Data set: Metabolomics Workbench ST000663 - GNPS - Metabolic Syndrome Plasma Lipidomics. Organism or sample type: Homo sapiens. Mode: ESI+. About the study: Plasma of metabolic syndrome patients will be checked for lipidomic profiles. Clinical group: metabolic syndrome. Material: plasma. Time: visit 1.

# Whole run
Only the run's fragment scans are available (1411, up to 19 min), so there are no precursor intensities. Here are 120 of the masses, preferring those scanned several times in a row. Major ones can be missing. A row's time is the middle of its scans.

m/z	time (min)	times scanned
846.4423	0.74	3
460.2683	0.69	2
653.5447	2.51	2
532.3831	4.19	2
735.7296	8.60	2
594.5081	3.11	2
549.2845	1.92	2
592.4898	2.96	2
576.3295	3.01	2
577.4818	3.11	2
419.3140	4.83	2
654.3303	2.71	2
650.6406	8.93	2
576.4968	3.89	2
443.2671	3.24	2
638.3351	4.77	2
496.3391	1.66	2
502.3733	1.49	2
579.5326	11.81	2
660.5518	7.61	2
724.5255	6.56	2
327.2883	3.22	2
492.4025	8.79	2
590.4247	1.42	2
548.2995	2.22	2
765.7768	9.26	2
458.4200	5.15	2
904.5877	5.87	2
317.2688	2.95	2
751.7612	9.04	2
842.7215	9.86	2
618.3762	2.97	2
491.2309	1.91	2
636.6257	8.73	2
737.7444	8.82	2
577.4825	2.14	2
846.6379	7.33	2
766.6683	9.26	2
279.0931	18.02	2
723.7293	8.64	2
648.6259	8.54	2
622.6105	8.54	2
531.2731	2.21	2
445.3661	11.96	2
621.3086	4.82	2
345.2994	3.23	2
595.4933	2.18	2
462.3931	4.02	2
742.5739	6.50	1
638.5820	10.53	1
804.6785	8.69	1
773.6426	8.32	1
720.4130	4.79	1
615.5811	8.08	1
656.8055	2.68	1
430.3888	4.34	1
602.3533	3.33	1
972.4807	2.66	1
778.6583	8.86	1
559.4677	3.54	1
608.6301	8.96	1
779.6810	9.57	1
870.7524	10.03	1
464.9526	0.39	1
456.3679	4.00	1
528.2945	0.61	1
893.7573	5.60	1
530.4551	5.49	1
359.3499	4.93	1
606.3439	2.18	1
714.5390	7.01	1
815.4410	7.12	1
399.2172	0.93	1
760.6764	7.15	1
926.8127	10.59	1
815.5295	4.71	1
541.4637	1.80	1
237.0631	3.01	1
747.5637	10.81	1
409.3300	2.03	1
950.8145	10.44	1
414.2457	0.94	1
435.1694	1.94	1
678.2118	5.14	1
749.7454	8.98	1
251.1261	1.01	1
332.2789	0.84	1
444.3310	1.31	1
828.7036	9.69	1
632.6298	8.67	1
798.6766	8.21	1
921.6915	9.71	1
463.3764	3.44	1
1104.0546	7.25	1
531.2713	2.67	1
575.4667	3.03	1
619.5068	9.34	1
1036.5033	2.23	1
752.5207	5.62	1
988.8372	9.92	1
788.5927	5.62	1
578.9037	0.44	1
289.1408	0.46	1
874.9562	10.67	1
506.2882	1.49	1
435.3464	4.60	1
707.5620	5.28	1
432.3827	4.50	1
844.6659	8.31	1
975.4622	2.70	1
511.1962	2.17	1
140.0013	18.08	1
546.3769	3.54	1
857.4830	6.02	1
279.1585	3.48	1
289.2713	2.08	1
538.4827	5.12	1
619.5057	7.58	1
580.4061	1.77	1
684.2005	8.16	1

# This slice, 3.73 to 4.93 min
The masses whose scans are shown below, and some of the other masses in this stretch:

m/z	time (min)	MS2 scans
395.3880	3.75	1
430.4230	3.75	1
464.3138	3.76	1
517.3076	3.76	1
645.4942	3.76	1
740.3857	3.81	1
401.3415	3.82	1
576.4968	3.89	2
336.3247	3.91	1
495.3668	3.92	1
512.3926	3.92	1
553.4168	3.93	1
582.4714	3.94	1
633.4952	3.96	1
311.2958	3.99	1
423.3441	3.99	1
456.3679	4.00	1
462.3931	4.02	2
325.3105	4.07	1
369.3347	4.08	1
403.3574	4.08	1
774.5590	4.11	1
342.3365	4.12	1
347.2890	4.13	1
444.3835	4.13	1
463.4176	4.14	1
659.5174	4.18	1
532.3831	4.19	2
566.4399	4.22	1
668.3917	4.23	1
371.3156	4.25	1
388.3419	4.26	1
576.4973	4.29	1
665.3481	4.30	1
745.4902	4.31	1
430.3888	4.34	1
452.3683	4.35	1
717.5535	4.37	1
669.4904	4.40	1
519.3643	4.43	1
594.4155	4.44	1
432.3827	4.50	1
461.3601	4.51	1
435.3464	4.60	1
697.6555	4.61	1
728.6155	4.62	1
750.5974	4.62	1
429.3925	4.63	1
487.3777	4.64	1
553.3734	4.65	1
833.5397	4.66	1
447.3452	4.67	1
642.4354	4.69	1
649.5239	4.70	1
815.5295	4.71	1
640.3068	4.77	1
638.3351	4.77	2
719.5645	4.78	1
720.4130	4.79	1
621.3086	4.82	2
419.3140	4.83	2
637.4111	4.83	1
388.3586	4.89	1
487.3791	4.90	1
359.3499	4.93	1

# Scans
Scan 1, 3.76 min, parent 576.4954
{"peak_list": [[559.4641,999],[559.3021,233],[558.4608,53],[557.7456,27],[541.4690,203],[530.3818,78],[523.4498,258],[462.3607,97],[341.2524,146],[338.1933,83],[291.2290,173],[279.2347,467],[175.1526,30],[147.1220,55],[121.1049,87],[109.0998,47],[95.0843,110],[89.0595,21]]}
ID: The ion is C36H66NO4+. A better scan would help confirm this.

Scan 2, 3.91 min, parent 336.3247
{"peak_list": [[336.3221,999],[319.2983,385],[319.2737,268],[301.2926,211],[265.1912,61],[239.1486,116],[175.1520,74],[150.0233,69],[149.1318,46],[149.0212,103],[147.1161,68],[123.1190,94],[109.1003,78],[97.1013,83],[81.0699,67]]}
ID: Neutral losses: NH3 to 319.2983. Low-mass fragments fit 97.1013 C7H13+, 81.0699 C6H9+. No formula scored well. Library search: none.

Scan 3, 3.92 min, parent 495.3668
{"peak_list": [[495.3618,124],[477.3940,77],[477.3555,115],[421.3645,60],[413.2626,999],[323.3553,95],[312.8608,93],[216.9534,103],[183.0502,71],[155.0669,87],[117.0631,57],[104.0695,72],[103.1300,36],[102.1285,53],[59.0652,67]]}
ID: The ion is C29H51O6+. Another ion of the same compound would help confirm this.

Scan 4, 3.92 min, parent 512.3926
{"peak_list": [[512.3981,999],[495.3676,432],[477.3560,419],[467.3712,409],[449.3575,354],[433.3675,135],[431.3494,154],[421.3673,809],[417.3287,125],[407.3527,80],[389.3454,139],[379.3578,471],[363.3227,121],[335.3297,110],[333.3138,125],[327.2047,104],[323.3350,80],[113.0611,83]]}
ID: Likely formula C29H50O6 ([M+NH4]+, ion C29H54NO6+). (p = 0.86).
Annotated peaks: m/z 327.2047 C17H29NO5+•; m/z 333.3138 C23H41O+; m/z 335.3297 C23H43O+; m/z 379.3578 C25H47O2+; m/z 407.3527 C26H47O3+; m/z 421.3673 C27H49O3+; m/z 433.3675 C28H49O3+; m/z 467.3712 C28H51O5+; m/z 477.3560 C29H49O5+; m/z 495.3676 C29H51O6+; m/z 512.3981 precursor

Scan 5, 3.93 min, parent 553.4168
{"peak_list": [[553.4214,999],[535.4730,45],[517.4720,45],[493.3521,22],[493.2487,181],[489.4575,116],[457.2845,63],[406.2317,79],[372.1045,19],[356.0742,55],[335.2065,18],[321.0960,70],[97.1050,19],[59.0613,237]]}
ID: Tentative composition C31H57N2O6+. Another ion of the same compound would help confirm this.

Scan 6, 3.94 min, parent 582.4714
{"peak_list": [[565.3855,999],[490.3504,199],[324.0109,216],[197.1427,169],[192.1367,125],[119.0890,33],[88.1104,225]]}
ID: Tentative composition C34H64NO6+. A better scan would help confirm this.

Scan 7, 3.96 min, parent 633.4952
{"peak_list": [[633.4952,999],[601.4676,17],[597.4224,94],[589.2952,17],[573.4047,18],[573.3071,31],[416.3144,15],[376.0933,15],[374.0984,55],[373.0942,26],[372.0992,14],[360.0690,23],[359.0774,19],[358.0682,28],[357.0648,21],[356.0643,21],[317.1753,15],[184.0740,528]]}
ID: sphingomyelin; SM 29:1;O2; C34H69N2O6P; [M+H]+.
Annotated peaks: m/z 184.0740 C5H15NO4P+; m/z 633.4952 precursor

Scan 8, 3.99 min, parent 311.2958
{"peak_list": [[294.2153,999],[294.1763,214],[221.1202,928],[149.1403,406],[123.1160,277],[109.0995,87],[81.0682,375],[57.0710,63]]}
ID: Low-mass fragments fit 57.0710 C4H9+. No formula scored well. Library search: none.

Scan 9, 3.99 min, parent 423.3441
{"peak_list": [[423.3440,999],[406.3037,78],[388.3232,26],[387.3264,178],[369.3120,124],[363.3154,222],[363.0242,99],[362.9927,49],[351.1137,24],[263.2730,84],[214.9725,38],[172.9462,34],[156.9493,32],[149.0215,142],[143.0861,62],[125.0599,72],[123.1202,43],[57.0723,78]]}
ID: Neutral losses: 2 H2O to 387.3264. Low-mass fragments fit 143.0861 C11H11+. No formula scored well. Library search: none.

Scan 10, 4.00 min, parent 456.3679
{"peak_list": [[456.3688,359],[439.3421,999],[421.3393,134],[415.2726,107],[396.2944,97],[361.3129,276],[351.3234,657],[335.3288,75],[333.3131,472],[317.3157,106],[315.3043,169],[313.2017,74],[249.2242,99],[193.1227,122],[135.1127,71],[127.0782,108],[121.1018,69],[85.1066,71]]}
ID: Tentative composition C26H50NO5+. A better scan would help confirm this.

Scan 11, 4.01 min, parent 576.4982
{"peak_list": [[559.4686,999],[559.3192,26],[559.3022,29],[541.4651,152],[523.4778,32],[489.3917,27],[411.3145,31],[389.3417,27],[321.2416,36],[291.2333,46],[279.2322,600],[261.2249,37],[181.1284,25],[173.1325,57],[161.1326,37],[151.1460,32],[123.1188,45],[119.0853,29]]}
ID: Likely formula C36H62O4 ([M+NH4]+, ion C36H66NO4+).

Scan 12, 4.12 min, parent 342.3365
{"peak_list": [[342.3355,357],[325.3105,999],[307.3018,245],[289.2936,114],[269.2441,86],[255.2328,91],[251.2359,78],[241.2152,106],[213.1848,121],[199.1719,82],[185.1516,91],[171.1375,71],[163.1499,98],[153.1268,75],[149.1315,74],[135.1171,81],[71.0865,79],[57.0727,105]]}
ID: The ion is C21H44NO2+. (p = 0.99).
Structure candidates for C21H40O2 [M+NH4]+, most likely first: 10-[(1R,2S)-2-octylcyclopropyl]decanoic acid, CCCCCCCCC1CC1CCCCCCCCCC(=O)O: 0.10; something else: 0.90
Annotated peaks: m/z 71.0865 C5H11+; m/z 135.1171 C10H15+; m/z 149.1315 C11H17+; m/z 153.1268 C10H17O+; m/z 171.1375 C10H19O2+; m/z 213.1848 C13H25O2+; m/z 241.2152 C15H29O2+; m/z 255.2328 C16H31O2+; m/z 307.3018 C21H39O+; m/z 325.3105 C21H41O2+; m/z 342.3355 precursor

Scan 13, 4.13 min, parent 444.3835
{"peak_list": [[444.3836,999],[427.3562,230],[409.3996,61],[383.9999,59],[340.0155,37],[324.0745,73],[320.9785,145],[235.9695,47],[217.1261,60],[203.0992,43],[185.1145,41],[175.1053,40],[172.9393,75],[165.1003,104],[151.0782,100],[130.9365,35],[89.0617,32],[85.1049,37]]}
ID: Tentative composition C29H50NO2+.

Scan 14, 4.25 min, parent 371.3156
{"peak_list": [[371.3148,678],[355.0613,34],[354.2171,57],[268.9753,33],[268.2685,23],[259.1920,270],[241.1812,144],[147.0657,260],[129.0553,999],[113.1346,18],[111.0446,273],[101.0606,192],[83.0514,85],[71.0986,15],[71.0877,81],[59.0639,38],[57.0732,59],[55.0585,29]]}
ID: The ion is C22H43O4+. (p = 1.00). Class: Fatty Acyls.
Annotated peaks: m/z 101.0606 C5H9O2+; m/z 111.0446 C6H7O2+; m/z 129.0553 C6H9O3+; m/z 147.0657 C6H11O4+; m/z 241.1812 C14H25O3+; m/z 259.1920 C14H27O4+; m/z 371.3148 precursor

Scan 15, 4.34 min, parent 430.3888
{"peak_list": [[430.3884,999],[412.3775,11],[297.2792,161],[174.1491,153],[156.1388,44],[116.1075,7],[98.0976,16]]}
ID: Likely formula C25H51NO4 ([M+H]+, ion C25H52NO4+). (p = 0.98).
Structure candidates for C25H51NO4 [M+H]+, most likely first: CCCCCCCCCCCCCCCC(=O)OC(C)CN(CC(C)O)CC(C)O (in silico): 0.17; something else: 0.83
Annotated peaks: m/z 98.0976 C6H12N+; m/z 116.1075 C6H14NO+; m/z 156.1388 C9H18NO+; m/z 174.1491 C9H20NO2+; m/z 297.2792 C19H37O2+; m/z 412.3775 C25H50NO3+; m/z 430.3884 precursor

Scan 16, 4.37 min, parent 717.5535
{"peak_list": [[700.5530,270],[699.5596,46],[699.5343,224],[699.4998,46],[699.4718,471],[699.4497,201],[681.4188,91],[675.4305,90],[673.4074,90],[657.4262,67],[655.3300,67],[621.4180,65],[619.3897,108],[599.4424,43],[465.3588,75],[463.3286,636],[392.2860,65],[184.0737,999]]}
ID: Likely the lipid SM 34:2;O3 (C39H77N2O7P, [M+H]+). (p = 0.76).
Annotated peaks: m/z 184.0737 C5H15NO4P+; m/z 463.3286 C23H48N2O5P+; m/z 599.4424 C34H64O6P+

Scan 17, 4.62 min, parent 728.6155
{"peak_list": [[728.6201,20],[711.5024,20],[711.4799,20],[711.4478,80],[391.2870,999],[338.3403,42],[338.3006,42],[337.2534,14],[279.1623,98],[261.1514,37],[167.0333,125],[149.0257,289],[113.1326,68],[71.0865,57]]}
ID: Low-mass fragments fit 113.1326 C8H17+, 71.0865 C5H11+. Candidate ion formulas, none certain: C46H82NO5+, score 0.40. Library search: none.

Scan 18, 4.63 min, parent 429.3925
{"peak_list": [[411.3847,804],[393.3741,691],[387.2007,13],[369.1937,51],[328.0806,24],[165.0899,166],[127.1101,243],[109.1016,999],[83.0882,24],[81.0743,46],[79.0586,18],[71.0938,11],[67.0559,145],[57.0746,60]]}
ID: Likely formula C26H52O4 ([M+H]+, ion C26H53O4+). (p = 0.99).
Annotated peaks: m/z 109.1016 C8H13+; m/z 393.3741 C26H49O2+; m/z 411.3847 C26H51O3+

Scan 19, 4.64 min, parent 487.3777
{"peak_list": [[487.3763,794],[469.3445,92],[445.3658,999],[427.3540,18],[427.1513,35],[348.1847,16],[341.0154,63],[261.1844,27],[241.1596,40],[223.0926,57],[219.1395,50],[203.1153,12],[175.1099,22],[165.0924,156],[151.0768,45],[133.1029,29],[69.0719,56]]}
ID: Tentative composition C31H51O4+. A better scan would help confirm this. (p = 0.77).
Annotated peaks: m/z 151.0768 C9H11O2+; m/z 165.0924 C10H13O2+; m/z 219.1395 C14H19O2+; m/z 445.3658 C29H49O3+; m/z 487.3763 precursor

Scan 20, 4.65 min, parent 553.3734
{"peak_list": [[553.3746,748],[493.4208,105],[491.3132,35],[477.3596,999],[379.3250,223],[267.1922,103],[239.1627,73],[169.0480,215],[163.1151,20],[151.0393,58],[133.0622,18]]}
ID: Tentative composition C31H53O8+. Another ion of the same compound would help confirm this. (p = 0.60).
Annotated peaks: m/z 151.0393 C8H7O3+; m/z 477.3596 C29H49O5+; m/z 553.3746 precursor

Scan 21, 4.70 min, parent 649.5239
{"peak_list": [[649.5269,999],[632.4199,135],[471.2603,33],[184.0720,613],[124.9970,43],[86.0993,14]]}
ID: Fragments are those of a sphingomyelin. Mass fits SM 30:0;O2, C35H73N2O6P, as [M+H]+. Sum composition; the individual chains are not resolved.

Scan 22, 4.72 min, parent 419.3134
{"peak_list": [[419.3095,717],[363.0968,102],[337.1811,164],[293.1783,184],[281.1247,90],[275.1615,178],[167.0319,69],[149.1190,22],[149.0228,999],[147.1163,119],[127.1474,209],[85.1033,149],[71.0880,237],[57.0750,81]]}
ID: Low-mass fragments fit 127.1474 C9H19+. Candidate ion formulas, none certain: C26H43O4+, score 0.21. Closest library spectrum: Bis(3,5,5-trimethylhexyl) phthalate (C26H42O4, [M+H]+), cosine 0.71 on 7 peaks; too weak to name it.

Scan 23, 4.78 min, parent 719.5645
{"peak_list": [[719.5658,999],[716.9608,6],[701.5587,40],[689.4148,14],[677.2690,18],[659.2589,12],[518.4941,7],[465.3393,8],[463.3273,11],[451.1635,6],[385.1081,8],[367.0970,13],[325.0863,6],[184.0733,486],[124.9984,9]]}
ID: Likely formula C39H79N2O7P ([M+H]+, ion C39H80N2O7P+). (p = 0.96).
Annotated peaks: m/z 184.0733 C5H15NO4P+; m/z 701.5587 C39H78N2O6P+; m/z 719.5658 precursor

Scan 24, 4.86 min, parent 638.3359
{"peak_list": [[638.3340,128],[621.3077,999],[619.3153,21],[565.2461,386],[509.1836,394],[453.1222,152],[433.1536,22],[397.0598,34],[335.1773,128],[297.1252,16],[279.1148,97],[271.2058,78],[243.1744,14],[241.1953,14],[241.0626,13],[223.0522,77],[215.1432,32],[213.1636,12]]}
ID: Tentative composition C33H54NO7P2+. (p = 0.59).
Structure candidates for C33H50O7P2 [M+NH4]+, most likely first: CC(C)(C)c1ccc(OP2OCC3(CO2)COP(=O)(Oc2ccc(C(C)(C)C)cc2C(C)(C)C)OC3)c(C(C)(C)C)c1: 0.39; something else: 0.61
Annotated peaks: m/z 223.0522 C11H12O3P+; m/z 271.2058 C19H27O+; m/z 279.1148 C15H20O3P+; m/z 453.1222 C21H27O7P2+; m/z 509.1836 C25H35O7P2+; m/z 565.2461 C29H43O7P2+; m/z 621.3077 C33H51O7P2+; m/z 638.3340 precursor

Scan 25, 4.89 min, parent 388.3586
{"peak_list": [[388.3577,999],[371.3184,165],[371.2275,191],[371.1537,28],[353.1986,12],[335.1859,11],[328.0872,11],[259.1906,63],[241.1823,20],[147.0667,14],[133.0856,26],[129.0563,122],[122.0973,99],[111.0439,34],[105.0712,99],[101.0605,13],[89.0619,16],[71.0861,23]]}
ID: Low-mass fragments fit 122.0973 C8H12N+, 105.0712 C8H9+, 101.0605 C5H9O2+, 71.0861 C5H11+. No formula scored well. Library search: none.

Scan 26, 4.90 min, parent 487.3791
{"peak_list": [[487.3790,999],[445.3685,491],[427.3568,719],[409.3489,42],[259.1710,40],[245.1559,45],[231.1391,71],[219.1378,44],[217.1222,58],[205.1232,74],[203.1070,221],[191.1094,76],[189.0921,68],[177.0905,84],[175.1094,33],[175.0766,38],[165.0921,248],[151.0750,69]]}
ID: The ion is C31H51O4+. (p = 1.00). Class: Prenol lipids.
Annotated peaks: m/z 151.0750 C9H11O2+; m/z 165.0921 C10H13O2+; m/z 175.0766 C11H11O2+; m/z 177.0905 C11H13O2+; m/z 189.0921 C12H13O2+; m/z 203.1070 C13H15O2+; m/z 205.1232 C13H17O2+; m/z 217.1222 C14H17O2+; m/z 219.1378 C14H19O2+; m/z 231.1391 C15H19O2+; m/z 259.1710 C17H23O2+; m/z 409.3489 C29H45O+; m/z 427.3568 C29H47O2+; m/z 445.3685 C29H49O3+; m/z 487.3790 precursor

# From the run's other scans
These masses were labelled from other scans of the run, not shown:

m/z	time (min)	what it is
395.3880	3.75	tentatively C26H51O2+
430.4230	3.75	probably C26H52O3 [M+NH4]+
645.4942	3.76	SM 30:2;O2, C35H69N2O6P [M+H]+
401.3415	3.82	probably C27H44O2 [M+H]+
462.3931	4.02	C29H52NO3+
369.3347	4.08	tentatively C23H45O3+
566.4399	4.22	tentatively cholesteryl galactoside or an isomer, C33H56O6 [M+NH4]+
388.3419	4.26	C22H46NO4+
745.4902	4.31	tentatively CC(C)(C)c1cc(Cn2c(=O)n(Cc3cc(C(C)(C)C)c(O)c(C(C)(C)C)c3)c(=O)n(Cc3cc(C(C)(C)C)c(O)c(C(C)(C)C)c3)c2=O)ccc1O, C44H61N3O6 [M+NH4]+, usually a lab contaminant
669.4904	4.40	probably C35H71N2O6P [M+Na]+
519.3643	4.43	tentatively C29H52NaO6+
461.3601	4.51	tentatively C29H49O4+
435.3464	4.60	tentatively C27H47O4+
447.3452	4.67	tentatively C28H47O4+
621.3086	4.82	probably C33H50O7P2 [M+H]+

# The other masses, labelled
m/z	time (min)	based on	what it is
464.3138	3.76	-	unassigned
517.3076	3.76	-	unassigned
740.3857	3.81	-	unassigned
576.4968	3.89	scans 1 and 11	probably C36H62O4 [M+NH4]+
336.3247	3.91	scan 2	unassigned
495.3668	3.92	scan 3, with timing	probably [M+H]+ of the molecule that gives 512.3926 (C29H50O6)
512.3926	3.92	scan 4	probably C29H50O6 [M+NH4]+
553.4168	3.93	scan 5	tentatively C31H57N2O6+
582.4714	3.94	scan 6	tentatively C34H64NO6+
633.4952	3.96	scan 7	SM 29:1;O2, C34H69N2O6P [M+H]+
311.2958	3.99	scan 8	unassigned
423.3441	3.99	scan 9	unassigned
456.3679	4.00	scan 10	tentatively C26H50NO5+
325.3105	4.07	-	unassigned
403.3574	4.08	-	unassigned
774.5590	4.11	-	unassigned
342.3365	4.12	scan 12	C21H44NO2+
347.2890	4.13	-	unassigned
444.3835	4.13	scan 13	tentatively C29H50NO2+
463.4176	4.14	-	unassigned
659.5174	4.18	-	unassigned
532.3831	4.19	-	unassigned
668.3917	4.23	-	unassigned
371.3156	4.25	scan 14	C22H43O4+
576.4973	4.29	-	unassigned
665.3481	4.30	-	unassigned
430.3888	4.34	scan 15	probably C25H51NO4 [M+H]+
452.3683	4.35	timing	probably [M+Na]+ of the molecule that gives 430.3888 (C25H51NO4)
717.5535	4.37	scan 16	likely SM 34:2;O3, C39H77N2O7P [M+H]+
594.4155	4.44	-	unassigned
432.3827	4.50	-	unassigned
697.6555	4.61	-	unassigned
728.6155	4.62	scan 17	unassigned
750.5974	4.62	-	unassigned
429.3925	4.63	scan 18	probably C26H52O4 [M+H]+
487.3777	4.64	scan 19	tentatively C31H51O4+
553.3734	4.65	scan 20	tentatively C31H53O8+
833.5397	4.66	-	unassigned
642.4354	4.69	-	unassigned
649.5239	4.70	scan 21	SM 30:0;O2, C35H73N2O6P [M+H]+
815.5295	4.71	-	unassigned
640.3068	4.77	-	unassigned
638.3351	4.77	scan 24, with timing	probably [M+NH4]+ of the molecule that gives 621.3086 (C33H50O7P2)
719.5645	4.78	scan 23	probably C39H79N2O7P [M+H]+
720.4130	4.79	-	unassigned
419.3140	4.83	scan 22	unassigned
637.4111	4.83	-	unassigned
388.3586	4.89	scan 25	unassigned
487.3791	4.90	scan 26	C31H51O4+
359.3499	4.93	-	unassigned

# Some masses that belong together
- At 3.92 min, 2 masses probably come from one molecule, C29H50O6: 512.3926 [M+NH4]+ and 495.3668 [M+H]+.
- At 4.34 min, 2 masses probably come from one molecule, C25H51NO4: 430.3888 [M+H]+ and 452.3683 [M+Na]+.
- At 4.82 min, 2 masses probably come from one molecule, C33H50O7P2: 621.3086 [M+H]+ and 638.3351 [M+NH4]+.